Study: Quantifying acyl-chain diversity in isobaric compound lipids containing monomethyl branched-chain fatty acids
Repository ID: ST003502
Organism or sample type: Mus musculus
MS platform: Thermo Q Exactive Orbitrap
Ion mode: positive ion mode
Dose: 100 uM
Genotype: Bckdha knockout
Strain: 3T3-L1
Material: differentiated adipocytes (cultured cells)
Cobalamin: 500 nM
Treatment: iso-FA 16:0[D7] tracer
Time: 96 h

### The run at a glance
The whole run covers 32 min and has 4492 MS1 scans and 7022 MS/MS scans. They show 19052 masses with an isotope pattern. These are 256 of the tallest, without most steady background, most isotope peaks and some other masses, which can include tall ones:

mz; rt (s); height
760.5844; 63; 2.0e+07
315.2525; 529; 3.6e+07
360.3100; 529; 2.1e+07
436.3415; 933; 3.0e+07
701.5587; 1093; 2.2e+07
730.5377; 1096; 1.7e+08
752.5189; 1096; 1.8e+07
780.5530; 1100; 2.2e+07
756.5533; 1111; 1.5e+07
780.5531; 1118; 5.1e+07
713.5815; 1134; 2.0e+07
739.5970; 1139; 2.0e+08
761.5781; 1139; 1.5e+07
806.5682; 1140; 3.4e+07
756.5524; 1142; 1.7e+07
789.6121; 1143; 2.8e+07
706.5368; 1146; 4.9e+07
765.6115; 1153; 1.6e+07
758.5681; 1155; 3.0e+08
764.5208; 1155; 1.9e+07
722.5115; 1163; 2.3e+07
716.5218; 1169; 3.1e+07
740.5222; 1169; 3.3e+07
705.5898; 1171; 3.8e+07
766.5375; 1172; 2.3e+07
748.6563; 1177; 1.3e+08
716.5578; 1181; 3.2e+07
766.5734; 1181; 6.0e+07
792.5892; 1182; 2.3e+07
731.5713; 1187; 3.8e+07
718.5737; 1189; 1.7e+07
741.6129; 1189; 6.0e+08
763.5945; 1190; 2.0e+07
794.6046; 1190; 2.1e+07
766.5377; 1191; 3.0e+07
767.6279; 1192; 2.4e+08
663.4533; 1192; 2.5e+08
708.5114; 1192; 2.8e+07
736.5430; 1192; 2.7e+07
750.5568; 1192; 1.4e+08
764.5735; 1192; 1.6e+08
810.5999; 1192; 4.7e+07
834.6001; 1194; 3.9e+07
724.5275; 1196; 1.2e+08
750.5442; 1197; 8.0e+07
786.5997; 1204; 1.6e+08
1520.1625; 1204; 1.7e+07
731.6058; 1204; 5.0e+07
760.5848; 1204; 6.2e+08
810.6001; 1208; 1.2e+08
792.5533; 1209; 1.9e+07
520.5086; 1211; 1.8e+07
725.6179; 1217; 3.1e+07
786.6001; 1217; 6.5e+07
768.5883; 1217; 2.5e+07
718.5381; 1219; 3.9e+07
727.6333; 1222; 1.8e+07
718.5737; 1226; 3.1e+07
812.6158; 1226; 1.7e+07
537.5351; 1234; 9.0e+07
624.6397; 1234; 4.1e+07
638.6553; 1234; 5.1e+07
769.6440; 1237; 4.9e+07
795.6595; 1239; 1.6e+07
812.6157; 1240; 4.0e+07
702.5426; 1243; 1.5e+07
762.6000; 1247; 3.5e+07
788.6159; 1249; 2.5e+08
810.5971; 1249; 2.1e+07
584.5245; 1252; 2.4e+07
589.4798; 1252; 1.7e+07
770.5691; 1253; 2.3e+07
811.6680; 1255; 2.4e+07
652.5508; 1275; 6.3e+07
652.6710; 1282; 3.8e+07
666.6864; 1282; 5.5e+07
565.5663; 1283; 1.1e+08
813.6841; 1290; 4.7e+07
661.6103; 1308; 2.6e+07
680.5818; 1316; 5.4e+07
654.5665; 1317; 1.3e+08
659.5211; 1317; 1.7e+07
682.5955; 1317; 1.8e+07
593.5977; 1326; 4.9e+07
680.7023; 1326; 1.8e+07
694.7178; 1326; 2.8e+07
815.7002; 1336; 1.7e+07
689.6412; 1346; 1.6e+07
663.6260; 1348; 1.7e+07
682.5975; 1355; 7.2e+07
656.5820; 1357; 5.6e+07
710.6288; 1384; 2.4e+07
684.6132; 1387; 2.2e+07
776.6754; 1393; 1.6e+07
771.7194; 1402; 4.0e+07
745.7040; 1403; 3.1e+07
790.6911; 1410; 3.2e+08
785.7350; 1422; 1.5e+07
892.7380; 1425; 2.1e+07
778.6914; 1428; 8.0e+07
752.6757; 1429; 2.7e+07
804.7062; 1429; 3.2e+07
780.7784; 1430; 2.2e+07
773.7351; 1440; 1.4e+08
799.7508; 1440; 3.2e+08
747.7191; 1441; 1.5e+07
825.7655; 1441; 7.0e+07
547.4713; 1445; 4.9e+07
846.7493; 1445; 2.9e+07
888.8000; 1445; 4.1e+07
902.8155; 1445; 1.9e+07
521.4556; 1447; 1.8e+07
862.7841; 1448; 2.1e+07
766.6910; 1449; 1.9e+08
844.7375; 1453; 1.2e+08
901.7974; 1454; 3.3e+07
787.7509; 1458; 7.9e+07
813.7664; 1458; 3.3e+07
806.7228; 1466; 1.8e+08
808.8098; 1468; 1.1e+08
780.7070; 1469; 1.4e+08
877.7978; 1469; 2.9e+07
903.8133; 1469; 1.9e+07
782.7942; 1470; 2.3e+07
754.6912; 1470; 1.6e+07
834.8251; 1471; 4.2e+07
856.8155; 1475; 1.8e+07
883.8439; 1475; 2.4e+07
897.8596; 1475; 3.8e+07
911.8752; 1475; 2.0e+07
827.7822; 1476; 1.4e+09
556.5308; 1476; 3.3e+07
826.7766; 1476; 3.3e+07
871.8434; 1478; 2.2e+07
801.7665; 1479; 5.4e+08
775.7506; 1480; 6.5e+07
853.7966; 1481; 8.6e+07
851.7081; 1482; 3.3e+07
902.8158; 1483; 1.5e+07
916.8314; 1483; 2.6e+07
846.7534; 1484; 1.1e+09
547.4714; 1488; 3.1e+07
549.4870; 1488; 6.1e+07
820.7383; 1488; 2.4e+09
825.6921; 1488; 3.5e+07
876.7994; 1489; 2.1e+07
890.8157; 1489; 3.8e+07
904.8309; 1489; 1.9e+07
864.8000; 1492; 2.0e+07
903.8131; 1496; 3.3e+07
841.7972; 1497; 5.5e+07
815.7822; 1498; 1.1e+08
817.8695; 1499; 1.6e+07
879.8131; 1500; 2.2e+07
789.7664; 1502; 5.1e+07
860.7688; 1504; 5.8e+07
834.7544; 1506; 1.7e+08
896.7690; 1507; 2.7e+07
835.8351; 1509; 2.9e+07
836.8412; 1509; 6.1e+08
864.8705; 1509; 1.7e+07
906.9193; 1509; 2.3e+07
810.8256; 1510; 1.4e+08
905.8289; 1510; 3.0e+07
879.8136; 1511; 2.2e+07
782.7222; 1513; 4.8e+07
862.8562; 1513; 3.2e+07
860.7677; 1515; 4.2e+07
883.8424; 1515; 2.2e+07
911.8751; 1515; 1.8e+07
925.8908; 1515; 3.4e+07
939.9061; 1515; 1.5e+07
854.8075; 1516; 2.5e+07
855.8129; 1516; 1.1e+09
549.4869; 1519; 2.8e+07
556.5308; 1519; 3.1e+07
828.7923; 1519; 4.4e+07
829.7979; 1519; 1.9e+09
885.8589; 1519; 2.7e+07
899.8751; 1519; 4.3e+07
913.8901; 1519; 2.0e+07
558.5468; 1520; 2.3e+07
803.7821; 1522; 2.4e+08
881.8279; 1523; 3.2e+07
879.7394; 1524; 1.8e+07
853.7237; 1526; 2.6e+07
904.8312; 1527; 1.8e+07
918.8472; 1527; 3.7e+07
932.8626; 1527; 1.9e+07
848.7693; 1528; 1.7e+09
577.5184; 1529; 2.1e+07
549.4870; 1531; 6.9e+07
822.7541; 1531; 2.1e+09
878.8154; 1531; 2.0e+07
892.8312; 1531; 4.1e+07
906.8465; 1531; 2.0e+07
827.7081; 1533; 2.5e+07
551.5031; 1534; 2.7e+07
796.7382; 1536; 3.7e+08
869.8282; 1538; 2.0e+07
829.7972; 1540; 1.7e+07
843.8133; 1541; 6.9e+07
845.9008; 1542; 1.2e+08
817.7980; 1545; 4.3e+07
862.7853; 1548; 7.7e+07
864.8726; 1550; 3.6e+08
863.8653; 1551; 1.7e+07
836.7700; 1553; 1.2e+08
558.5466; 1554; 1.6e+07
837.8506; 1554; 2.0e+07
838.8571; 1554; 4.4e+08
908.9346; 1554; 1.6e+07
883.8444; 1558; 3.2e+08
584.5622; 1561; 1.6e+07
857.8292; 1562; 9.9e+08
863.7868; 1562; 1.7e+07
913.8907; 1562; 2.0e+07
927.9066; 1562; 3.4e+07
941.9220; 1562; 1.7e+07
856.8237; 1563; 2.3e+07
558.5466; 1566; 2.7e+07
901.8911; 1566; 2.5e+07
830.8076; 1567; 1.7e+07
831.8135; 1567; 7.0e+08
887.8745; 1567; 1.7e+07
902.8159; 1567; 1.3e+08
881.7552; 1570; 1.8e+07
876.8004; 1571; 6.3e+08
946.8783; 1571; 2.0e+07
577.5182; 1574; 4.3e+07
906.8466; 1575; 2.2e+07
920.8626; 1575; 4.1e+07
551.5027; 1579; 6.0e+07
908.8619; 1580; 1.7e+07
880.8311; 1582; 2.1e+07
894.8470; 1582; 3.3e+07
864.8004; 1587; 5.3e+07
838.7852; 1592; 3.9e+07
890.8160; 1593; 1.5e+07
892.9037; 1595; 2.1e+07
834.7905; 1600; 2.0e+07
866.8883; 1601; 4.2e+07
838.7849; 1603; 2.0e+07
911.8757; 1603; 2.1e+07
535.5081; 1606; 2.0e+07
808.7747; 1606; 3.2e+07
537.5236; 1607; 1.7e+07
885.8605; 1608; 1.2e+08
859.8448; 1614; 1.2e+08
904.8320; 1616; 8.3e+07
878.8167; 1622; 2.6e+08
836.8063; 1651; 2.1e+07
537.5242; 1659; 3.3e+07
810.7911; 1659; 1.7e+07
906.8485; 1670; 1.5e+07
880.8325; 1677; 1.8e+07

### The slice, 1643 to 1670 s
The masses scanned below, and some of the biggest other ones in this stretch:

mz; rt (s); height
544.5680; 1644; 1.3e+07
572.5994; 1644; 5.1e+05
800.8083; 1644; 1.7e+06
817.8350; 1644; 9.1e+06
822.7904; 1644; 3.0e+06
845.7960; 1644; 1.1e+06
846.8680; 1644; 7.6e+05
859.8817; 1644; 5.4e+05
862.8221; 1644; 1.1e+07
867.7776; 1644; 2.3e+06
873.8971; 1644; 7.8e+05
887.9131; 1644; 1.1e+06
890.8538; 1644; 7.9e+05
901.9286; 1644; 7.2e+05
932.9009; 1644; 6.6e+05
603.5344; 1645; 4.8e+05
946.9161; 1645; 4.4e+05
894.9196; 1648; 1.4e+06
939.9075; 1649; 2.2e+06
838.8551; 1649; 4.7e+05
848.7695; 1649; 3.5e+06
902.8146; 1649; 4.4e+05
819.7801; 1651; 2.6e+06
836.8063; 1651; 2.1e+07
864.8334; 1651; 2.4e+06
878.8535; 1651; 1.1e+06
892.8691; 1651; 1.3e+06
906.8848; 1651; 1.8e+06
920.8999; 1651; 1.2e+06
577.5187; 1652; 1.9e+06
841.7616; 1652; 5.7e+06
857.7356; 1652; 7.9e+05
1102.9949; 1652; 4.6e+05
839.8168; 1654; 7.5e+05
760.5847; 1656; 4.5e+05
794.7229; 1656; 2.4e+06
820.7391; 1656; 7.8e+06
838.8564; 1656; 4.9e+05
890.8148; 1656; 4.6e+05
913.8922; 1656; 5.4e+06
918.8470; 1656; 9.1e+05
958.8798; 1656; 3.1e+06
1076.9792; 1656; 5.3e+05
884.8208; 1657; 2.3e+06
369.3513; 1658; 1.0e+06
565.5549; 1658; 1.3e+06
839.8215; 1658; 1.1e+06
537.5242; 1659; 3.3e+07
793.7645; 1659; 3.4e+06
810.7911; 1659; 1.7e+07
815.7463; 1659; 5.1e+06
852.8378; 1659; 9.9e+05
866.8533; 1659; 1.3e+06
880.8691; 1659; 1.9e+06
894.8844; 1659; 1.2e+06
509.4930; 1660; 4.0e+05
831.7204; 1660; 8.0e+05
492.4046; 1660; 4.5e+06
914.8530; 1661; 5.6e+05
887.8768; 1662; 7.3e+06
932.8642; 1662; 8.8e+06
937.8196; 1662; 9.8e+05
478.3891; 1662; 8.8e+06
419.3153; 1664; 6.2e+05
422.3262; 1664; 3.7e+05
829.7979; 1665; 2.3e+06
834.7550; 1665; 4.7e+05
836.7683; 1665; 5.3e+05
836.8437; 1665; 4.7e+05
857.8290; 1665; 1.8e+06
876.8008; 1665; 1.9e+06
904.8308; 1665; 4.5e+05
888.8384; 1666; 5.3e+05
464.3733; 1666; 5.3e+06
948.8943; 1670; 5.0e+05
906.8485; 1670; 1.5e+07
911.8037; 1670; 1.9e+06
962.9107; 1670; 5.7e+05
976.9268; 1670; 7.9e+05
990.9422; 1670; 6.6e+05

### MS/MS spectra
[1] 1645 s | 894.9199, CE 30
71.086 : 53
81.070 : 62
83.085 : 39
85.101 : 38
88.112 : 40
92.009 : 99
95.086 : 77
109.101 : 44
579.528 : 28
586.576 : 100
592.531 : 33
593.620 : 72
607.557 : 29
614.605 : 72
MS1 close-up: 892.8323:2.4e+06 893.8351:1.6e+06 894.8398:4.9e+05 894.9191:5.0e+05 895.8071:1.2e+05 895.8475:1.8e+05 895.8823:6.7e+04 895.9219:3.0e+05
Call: Low-mass fragments fit 109.101 C8H13+, 95.086 C7H11+, 88.112 C5H14N+, 85.101 C6H13+, 83.085 C6H11+, 81.070 C6H9+, 71.086 C5H11+. The spectrum may be mixed.

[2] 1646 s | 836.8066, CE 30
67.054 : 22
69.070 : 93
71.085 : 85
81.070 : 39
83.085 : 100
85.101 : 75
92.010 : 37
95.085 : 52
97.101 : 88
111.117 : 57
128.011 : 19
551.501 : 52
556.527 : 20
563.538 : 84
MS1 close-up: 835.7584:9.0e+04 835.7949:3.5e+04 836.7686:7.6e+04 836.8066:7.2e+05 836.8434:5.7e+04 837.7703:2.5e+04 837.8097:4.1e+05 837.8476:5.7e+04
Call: Ion formula C53H106NO5+; adduct and structure open. Likely class: Glycerolipids.
Fragment ions:
  67.054 C5H7+
  69.070 C5H9+
  71.085 C5H11+
  81.070 C6H9+
  83.085 C6H11+
  85.101 C6H13+
  95.085 C7H11+
  97.101 C7H13+
  111.117 C8H15+
  551.501 C35H67O4+
  556.527 C34H70NO4+
  563.538 C37H71O3+

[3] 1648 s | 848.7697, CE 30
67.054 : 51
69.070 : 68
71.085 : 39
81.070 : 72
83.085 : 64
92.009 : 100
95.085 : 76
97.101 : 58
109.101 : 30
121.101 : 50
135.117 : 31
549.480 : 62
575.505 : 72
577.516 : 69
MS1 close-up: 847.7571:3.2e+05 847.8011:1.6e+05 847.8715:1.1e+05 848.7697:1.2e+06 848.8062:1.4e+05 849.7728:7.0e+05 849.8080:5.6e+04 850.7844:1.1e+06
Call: Ion formula probably C53H102NO6+.
Fragment ions:
  67.054 C5H7+
  69.070 C5H9+
  71.085 C5H11+
  81.070 C6H9+
  83.085 C6H11+
  95.085 C7H11+
  97.101 C7H13+
  109.101 C8H13+
  121.101 C9H13+
  135.117 C10H15+

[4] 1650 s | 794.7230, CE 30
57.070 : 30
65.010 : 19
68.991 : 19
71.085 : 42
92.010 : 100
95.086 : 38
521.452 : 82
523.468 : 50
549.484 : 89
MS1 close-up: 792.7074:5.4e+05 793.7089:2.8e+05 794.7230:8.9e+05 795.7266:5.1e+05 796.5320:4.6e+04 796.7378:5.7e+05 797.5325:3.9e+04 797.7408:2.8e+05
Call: Level 3: TG 46:1 | C49H92O6 | [M+NH4]+.
Fragment ions:
  57.070 C4H9+
  71.085 C5H11+
  95.086 C7H11+

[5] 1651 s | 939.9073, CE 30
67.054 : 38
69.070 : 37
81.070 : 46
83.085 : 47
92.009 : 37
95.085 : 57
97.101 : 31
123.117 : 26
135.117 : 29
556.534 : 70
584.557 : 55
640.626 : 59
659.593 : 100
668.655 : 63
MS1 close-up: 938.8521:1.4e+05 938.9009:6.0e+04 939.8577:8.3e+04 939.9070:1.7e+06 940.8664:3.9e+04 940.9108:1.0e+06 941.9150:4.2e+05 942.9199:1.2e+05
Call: Low-mass fragments fit 135.117 C10H15+, 123.117 C9H15+, 97.101 C7H13+, 95.085 C7H11+, 83.085 C6H11+, 81.070 C6H9+, 69.070 C5H9+, 67.054 C5H7+.

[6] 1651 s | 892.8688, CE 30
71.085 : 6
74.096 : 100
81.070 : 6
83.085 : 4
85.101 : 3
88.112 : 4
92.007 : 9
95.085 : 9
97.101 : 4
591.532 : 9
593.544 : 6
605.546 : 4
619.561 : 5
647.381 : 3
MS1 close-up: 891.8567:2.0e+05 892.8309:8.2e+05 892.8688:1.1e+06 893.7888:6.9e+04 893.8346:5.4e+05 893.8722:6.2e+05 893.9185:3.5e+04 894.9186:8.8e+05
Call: Ion formula C57H114NO5+; adduct and structure open. Likely class: Glycerolipids.
Fragment ions:
  71.085 C5H11+
  81.070 C6H9+
  83.085 C6H11+
  95.085 C7H11+
  97.101 C7H13+

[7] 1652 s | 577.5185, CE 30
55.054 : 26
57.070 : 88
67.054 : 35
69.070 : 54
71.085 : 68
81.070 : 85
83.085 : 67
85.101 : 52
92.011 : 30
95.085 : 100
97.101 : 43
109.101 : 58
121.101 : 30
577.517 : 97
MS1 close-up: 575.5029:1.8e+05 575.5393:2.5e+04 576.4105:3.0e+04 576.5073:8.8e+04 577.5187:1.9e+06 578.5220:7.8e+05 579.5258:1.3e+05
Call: Ion formula C37H69O4+; adduct and structure open. Likely class: Glycerolipids.
Fragment ions:
  55.054 C4H7+
  57.070 C4H9+
  67.054 C5H7+
  69.070 C5H9+
  71.085 C5H11+
  81.070 C6H9+
  83.085 C6H11+
  85.101 C6H13+
  95.085 C7H11+
  97.101 C7H13+
  109.101 C8H13+
  121.101 C9H13+
  577.517 C37H69O4+ (precursor)

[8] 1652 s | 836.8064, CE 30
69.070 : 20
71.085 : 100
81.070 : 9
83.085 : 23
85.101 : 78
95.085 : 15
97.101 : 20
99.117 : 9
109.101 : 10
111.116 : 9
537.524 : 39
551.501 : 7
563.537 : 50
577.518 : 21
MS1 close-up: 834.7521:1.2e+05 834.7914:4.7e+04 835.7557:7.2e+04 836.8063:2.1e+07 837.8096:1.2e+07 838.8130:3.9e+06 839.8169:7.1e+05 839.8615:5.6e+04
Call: Likely formula C53H102O5 ([M+NH4]+, ion C53H106NO5+). Likely class: Glycerolipids.
Fragment ions:
  69.070 C5H9+
  71.085 C5H11+
  81.070 C6H9+
  83.085 C6H11+
  85.101 C6H13+
  95.085 C7H11+
  97.101 C7H13+
  99.117 C7H15+
  109.101 C8H13+
  111.116 C8H15+
  537.524 C35H69O3+
  551.501 C35H67O4+
  563.537 C37H71O3+

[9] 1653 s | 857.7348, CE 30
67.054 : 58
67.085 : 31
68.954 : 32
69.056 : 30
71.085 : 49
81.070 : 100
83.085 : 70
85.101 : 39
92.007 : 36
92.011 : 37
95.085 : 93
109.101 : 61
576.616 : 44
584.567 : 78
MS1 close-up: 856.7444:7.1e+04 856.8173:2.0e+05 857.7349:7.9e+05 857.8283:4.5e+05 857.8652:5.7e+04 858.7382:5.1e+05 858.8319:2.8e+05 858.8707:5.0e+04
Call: Appears at about the same time as scan 8, and the two masses fit one molecule, C53H102O5, as [M+NH4]+ there and [M+K]+ here. That would make the ion C53H102KO5+.
Fragment ions:
  67.054 C5H7+
  71.085 C5H11+
  81.070 C6H9+
  83.085 C6H11+
  85.101 C6H13+
  95.085 C7H11+
  109.101 C8H13+

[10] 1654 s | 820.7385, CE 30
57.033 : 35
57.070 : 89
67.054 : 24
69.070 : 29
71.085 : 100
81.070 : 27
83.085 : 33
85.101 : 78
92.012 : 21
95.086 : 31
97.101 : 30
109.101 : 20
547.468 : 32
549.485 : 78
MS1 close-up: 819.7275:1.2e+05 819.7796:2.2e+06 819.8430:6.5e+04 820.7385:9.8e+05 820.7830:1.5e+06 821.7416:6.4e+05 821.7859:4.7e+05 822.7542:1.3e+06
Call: Ion formula C51H98NO6+; adduct and structure open. Likely class: Glycerolipids.
Fragment ions:
  57.033 C3H5O+
  57.070 C4H9+
  67.054 C5H7+
  69.070 C5H9+
  71.085 C5H11+
  81.070 C6H9+
  83.085 C6H11+
  85.101 C6H13+
  95.086 C7H11+
  97.101 C7H13+
  109.101 C8H13+
  549.485 C35H65O4+

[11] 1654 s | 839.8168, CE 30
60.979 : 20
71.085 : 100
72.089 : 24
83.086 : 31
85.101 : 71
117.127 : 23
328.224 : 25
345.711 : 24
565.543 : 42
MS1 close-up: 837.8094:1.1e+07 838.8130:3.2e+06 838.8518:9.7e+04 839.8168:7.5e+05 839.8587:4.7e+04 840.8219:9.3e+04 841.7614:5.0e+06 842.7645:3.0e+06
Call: Ion formula probably C52H107N2O5+.
Fragment ions:
  71.085 C5H11+
  83.086 C6H11+
  85.101 C6H13+
  117.127 C7H17O+
Candidates for C52H103NO5 [M+NH4]+, with the chance of each:
  CCCCCCCCC(CCCCCCCC)OC(=O)CCCCCCCN(CCO)CCCCCCCC(=O)OC(CCCCCCCC)CCCCCCCC: 39%
  other: 61%

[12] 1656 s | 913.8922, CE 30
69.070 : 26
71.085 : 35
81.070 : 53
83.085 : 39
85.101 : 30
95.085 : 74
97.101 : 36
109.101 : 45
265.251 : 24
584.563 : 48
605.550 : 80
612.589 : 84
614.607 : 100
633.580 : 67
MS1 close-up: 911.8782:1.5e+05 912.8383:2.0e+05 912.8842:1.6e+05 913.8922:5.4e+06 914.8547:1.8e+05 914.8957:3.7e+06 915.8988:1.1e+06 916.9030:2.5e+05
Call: Low-mass fragments fit 109.101 C8H13+, 97.101 C7H13+, 95.085 C7H11+, 85.101 C6H13+, 83.085 C6H11+, 81.070 C6H9+, 71.085 C5H11+, 69.070 C5H9+.

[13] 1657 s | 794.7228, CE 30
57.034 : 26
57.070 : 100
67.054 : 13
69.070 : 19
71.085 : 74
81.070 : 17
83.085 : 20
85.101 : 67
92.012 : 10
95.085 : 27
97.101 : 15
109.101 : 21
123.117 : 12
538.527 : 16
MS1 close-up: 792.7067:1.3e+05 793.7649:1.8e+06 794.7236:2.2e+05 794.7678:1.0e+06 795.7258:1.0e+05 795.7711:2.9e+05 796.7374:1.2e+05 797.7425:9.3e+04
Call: Ion formula probably C49H96NO6+.
Fragment ions:
  57.034 C3H5O+
  57.070 C4H9+
  67.054 C5H7+
  69.070 C5H9+
  71.085 C5H11+
  81.070 C6H9+
  83.085 C6H11+
  85.101 C6H13+
  95.085 C7H11+
  97.101 C7H13+
  109.101 C8H13+
  123.117 C9H15+

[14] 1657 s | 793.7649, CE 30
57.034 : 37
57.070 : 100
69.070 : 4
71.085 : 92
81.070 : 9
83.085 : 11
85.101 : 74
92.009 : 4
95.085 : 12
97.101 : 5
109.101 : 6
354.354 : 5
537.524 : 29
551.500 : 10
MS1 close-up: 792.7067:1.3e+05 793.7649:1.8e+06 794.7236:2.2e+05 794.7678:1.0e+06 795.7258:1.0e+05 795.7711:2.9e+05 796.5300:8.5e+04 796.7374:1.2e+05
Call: Likely formula C51H100O5 ([M+H]+, ion C51H101O5+). Likely class: Glycerolipids.
Fragment ions:
  57.034 C3H5O+
  57.070 C4H9+
  71.085 C5H11+
  81.070 C6H9+
  83.085 C6H11+
  85.101 C6H13+
  95.085 C7H11+
  97.101 C7H13+
  109.101 C8H13+
  537.524 C35H69O3+

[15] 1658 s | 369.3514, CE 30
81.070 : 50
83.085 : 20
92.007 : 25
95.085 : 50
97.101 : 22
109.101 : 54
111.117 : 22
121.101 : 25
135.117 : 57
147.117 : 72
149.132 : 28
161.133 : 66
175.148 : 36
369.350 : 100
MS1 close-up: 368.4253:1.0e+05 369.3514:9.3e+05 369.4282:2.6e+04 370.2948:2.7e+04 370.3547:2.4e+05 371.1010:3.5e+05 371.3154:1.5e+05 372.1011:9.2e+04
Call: Ion formula C27H45+; adduct and structure open. Likely class: Steroids and steroid derivatives.
Fragment ions:
  81.070 C6H9+
  83.085 C6H11+
  95.085 C7H11+
  97.101 C7H13+
  109.101 C8H13+
  111.117 C8H15+
  121.101 C9H13+
  135.117 C10H15+
  147.117 C11H15+
  149.132 C11H17+
  161.133 C12H17+
  175.148 C13H19+
  369.350 C27H45+ (precursor)

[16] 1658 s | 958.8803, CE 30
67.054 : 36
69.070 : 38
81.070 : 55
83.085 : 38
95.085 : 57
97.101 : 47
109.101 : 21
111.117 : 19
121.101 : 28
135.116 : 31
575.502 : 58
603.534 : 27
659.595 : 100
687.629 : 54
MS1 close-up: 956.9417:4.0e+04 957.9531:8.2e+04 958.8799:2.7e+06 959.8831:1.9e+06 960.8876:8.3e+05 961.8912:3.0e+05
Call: Level 3: TG 58:3 | C61H112O6 | [M+NH4]+.
Fragment ions:
  67.054 C5H7+
  69.070 C5H9+
  81.070 C6H9+
  83.085 C6H11+
  95.085 C7H11+
  97.101 C7H13+
  109.101 C8H13+
  111.117 C8H15+
  121.101 C9H13+
  135.116 C10H15+
  575.502 C37H67O4+
  603.534 C39H71O4+
  659.595 C43H79O4+
  687.629 C45H83O4+

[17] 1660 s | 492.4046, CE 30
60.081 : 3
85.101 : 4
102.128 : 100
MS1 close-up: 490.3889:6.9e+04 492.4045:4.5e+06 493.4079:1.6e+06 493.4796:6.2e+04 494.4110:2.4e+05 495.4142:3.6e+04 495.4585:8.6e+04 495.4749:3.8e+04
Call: Ion formula probably C30H54NO4+.

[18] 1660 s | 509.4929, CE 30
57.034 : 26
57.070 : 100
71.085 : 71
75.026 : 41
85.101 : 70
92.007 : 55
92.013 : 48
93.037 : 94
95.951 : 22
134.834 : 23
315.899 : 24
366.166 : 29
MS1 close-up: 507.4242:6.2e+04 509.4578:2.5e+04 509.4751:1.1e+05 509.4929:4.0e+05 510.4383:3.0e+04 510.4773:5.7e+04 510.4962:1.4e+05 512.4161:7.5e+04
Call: Low-mass fragments fit 85.101 C6H13+, 71.085 C5H11+, 57.070 C4H9+, 57.034 C3H5O+.

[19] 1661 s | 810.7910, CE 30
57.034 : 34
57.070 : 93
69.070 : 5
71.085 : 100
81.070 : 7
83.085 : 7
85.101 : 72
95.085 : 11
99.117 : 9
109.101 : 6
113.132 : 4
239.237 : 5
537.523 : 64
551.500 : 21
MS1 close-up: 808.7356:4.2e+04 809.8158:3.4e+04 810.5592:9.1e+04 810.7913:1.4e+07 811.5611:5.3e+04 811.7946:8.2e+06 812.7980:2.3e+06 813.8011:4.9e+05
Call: Elutes with scan 14, and together they fit one molecule, C51H100O5, as [M+H]+ there and [M+NH4]+ here. The ion is then C51H104NO5+.
Fragment ions:
  57.034 C3H5O+
  57.070 C4H9+
  69.070 C5H9+
  71.085 C5H11+
  81.070 C6H9+
  83.085 C6H11+
  85.101 C6H13+
  95.085 C7H11+
  99.117 C7H15+
  109.101 C8H13+
  239.237 C16H31O+
  537.523 C35H69O3+

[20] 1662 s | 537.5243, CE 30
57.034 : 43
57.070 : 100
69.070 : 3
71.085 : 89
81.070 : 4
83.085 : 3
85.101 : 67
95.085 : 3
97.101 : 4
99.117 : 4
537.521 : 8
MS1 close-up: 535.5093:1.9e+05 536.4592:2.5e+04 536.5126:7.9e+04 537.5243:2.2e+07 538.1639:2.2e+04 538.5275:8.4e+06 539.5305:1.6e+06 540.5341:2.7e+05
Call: Ion formula probably C35H69O3+.
Fragment ions:
  57.034 C3H5O+
  57.070 C4H9+
  71.085 C5H11+
  81.070 C6H9+
  85.101 C6H13+
  97.101 C7H13+
  99.117 C7H15+
  537.521 C35H69O3+ (precursor)

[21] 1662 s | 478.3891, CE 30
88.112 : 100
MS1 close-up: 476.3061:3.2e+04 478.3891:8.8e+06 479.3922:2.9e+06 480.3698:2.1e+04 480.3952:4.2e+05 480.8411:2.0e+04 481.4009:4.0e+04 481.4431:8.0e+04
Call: Ion formula probably C29H52NO4+.
Fragment ions:
  88.112 C5H14N+

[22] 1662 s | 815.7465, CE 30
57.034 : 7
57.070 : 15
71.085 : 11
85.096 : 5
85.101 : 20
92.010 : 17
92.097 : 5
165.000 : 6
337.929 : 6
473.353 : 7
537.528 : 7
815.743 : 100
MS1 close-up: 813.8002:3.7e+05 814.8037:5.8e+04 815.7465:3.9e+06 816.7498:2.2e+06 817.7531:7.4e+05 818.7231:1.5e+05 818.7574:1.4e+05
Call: Appears at about the same time as scan 14, and the two masses fit one molecule, C51H100O5, as [M+H]+ there and [M+Na]+ here. That would make the ion C51H100NaO5+.
Fragment ions:
  57.034 C3H5O+
  57.070 C4H9+
  71.085 C5H11+
  85.101 C6H13+
  815.743 C51H100NaO5+ (precursor)

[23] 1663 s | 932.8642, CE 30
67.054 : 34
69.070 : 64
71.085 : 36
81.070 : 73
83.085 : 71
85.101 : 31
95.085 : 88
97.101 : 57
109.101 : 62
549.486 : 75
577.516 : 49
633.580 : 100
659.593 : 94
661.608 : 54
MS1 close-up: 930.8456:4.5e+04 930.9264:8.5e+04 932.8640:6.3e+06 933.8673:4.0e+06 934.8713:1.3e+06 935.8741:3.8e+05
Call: Lipid: TG 56:2 (C59H110O6, [M+NH4]+).
Fragment ions:
  67.054 C5H7+
  69.070 C5H9+
  71.085 C5H11+
  81.070 C6H9+
  83.085 C6H11+
  85.101 C6H13+
  95.085 C7H11+
  97.101 C7H13+
  109.101 C8H13+
  549.486 C35H65O4+
  577.516 C37H69O4+
  633.580 C41H77O4+

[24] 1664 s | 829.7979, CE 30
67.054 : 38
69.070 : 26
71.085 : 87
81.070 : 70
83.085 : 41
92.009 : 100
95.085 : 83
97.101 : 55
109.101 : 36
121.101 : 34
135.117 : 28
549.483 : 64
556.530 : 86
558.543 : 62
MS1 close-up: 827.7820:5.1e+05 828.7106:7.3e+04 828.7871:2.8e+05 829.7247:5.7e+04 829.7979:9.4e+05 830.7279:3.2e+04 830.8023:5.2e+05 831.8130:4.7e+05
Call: Low-mass fragments fit 121.101 C9H13+, 109.101 C8H13+, 97.101 C7H13+, 95.085 C7H11+, 83.085 C6H11+, 81.070 C6H9+, 71.085 C5H11+, 69.070 C5H9+, 67.054 C5H7+.

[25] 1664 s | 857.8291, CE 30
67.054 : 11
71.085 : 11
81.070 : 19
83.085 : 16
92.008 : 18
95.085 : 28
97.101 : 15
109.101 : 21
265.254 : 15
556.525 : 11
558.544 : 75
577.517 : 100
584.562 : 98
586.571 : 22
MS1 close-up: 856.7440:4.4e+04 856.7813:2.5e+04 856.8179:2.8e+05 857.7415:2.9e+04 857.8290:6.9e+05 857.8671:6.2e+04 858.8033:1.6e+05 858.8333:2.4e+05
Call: Low-mass fragments fit 109.101 C8H13+, 97.101 C7H13+, 95.085 C7H11+, 83.085 C6H11+, 81.070 C6H9+, 71.085 C5H11+, 67.054 C5H7+.

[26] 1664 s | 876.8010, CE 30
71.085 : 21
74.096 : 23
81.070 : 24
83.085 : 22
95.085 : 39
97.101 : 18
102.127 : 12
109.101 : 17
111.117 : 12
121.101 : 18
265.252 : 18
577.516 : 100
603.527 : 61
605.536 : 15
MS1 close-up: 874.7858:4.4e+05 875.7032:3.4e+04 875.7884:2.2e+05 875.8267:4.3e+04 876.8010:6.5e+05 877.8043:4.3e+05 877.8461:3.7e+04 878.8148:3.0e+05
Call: Ion formula C55H106NO6+; adduct and structure open. Likely class: Glycerolipids.
Fragment ions:
  71.085 C5H11+
  81.070 C6H9+
  83.085 C6H11+
  95.085 C7H11+
  97.101 C7H13+
  109.101 C8H13+
  111.117 C8H15+
  121.101 C9H13+
  265.252 C18H33O+
  577.516 C37H69O4+
  605.536 C38H71NO4+•

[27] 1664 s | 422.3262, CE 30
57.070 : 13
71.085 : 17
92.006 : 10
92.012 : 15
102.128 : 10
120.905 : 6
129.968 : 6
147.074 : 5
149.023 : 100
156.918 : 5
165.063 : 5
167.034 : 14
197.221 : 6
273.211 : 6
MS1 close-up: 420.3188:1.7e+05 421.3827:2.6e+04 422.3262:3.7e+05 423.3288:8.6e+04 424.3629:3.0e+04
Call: Low-mass fragments fit 102.128 C6H16N+, 71.085 C5H11+, 57.070 C4H9+.

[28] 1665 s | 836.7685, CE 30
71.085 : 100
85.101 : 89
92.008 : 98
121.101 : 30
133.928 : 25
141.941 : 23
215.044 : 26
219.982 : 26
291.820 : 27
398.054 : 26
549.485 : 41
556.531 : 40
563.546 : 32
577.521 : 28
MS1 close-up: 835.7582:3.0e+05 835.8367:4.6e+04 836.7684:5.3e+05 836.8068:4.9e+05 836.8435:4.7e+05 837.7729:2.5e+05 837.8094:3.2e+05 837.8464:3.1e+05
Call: Ion formula probably C52H102NO6+. The spectrum may be mixed.

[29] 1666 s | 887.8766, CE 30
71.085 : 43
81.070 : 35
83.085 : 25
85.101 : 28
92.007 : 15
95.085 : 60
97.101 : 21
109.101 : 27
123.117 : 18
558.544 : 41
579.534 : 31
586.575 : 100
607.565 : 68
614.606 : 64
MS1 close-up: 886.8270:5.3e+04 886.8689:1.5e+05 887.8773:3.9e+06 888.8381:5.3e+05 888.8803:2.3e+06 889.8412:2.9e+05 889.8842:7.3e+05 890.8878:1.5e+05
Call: Low-mass fragments fit 123.117 C9H15+, 109.101 C8H13+, 97.101 C7H13+, 95.085 C7H11+, 85.101 C6H13+, 83.085 C6H11+, 81.070 C6H9+, 71.085 C5H11+.

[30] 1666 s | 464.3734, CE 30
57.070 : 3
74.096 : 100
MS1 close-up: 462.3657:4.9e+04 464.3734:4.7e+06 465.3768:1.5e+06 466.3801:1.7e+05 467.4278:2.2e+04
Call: Ion formula probably C28H50NO4+.
Fragment ions:
  74.096 C4H12N+

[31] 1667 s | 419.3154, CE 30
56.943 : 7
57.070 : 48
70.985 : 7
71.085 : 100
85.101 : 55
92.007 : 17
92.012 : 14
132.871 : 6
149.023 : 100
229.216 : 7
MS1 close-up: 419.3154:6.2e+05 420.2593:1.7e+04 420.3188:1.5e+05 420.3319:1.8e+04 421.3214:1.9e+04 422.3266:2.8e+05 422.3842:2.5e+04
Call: Likely formula C26H42O4 ([M+H]+, ion C26H43O4+). Likely class: Benzene and substituted derivatives.
Fragment ions:
  57.070 C4H9+
  71.085 C5H11+
  85.101 C6H13+
  149.023 C8H5O3+
  229.216 C14H29O2+

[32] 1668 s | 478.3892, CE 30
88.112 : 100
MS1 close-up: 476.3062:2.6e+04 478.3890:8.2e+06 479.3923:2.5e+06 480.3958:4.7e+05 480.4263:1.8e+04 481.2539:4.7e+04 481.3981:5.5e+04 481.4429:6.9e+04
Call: Ion formula probably C29H52NO4+.
Fragment ions:
  88.112 C5H14N+

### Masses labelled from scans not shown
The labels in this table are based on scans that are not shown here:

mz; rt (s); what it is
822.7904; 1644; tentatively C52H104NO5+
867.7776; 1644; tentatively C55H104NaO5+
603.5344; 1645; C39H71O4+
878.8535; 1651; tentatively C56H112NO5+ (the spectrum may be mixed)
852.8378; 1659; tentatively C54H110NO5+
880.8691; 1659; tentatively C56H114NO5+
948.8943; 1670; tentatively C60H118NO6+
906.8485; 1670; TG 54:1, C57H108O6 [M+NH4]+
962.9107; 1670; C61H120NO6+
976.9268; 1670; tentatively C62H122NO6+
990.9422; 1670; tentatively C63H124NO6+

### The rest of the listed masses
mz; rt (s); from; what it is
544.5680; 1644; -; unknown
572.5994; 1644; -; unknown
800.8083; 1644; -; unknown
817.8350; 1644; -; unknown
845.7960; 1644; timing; probably [M+H]+ of the molecule that gives 867.7776 (tentatively C55H104O5)
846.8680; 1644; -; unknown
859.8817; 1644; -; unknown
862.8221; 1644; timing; probably [M+NH4]+ of the molecule that gives 867.7776 (tentatively C55H104O5)
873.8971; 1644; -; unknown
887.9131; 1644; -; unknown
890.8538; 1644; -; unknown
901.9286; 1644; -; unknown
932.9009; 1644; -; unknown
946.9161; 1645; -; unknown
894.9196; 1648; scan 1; unknown
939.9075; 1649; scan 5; unknown
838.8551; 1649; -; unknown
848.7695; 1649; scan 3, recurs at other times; tentatively C53H102NO6+ (perhaps background, or a peak's tail)
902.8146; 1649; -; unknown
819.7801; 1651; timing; probably [M+H]+ of the molecule that gives 836.8063 (C53H102O5)
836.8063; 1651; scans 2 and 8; probably C53H102O5 [M+NH4]+
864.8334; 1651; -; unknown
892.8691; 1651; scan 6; C57H114NO5+
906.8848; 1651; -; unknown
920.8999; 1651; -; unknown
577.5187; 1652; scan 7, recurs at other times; C37H69O4+ (perhaps background, or a peak's tail)
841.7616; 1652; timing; probably [M+Na]+ of the molecule that gives 836.8063 (C53H102O5)
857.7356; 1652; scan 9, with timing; probably [M+K]+ of the molecule that gives 836.8063 (C53H102O5)
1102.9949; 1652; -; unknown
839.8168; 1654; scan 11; tentatively C52H107N2O5+
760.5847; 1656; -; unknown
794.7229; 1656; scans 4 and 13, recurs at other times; TG 46:1, C49H92O6 [M+NH4]+ (perhaps background, or a peak's tail)
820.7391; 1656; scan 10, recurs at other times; C51H98NO6+ (perhaps background, or a peak's tail)
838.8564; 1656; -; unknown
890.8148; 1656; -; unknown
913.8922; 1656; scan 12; unknown
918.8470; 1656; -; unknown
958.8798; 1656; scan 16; TG 58:3, C61H112O6 [M+NH4]+
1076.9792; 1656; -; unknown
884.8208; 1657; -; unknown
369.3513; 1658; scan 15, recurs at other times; C27H45+ (perhaps background, or a peak's tail)
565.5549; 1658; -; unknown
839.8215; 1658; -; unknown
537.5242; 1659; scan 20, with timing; C35H69O3+, probably an in-source fragment of the molecule that gives 810.7911 (C51H100O5)
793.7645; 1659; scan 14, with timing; probably [M+H]+ of the molecule that gives 810.7911 (C51H100O5)
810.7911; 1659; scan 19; probably C51H100O5 [M+NH4]+
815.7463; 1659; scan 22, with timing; probably [M+Na]+ of the molecule that gives 810.7911 (C51H100O5)
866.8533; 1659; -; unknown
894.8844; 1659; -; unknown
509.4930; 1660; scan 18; unknown
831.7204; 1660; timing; probably [M+K]+ of the molecule that gives 810.7911 (C51H100O5)
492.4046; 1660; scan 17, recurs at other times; tentatively C30H54NO4+ (perhaps background, or a peak's tail)
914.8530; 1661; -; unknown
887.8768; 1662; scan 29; unknown
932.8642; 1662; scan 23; TG 56:2, C59H110O6 [M+NH4]+
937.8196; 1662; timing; probably [M+Na]+ of the molecule that gives 932.8642 (TG 56:2)
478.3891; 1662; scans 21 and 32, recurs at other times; tentatively C29H52NO4+ (perhaps background, or a peak's tail)
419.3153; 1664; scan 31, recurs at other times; probably C26H42O4 [M+H]+ (perhaps background, or a peak's tail)
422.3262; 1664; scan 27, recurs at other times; unknown (perhaps background, or a peak's tail)
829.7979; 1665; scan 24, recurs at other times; unknown (perhaps background, or a peak's tail)
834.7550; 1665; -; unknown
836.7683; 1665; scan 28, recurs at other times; tentatively C52H102NO6+ (the spectrum may be mixed) (perhaps background, or a peak's tail)
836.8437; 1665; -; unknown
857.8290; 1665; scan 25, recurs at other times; unknown (perhaps background, or a peak's tail)
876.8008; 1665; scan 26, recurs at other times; C55H106NO6+ (perhaps background, or a peak's tail)
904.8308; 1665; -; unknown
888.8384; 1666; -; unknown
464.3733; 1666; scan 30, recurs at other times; tentatively C28H50NO4+ (perhaps background, or a peak's tail)
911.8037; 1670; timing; probably [M+Na]+ of the molecule that gives 906.8485 (TG 54:1)

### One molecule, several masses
- At 1644 s, 3 masses probably come from one molecule, C55H104O5: 867.7776 [M+Na]+, 845.7960 [M+H]+ and 862.8221 [M+NH4]+.
- At 1651 s, 4 masses probably come from one molecule, C53H102O5: 836.8063 [M+NH4]+, 819.7801 [M+H]+, 841.7616 [M+Na]+ and 857.7356 [M+K]+.
- At 1659 s, 5 masses probably come from one molecule, C51H100O5: 810.7911 [M+NH4]+, 793.7645 [M+H]+, 815.7463 [M+Na]+, 831.7204 [M+K]+ and 537.5242 fragment.
- At 1662 s, 2 masses probably come from one molecule, TG 56:2 (C59H110O6): 932.8642 [M+NH4]+ and 937.8196 [M+Na]+.
- At 1670 s, 2 masses probably come from one molecule, TG 54:1 (C57H108O6): 906.8485 [M+NH4]+ and 911.8037 [M+Na]+.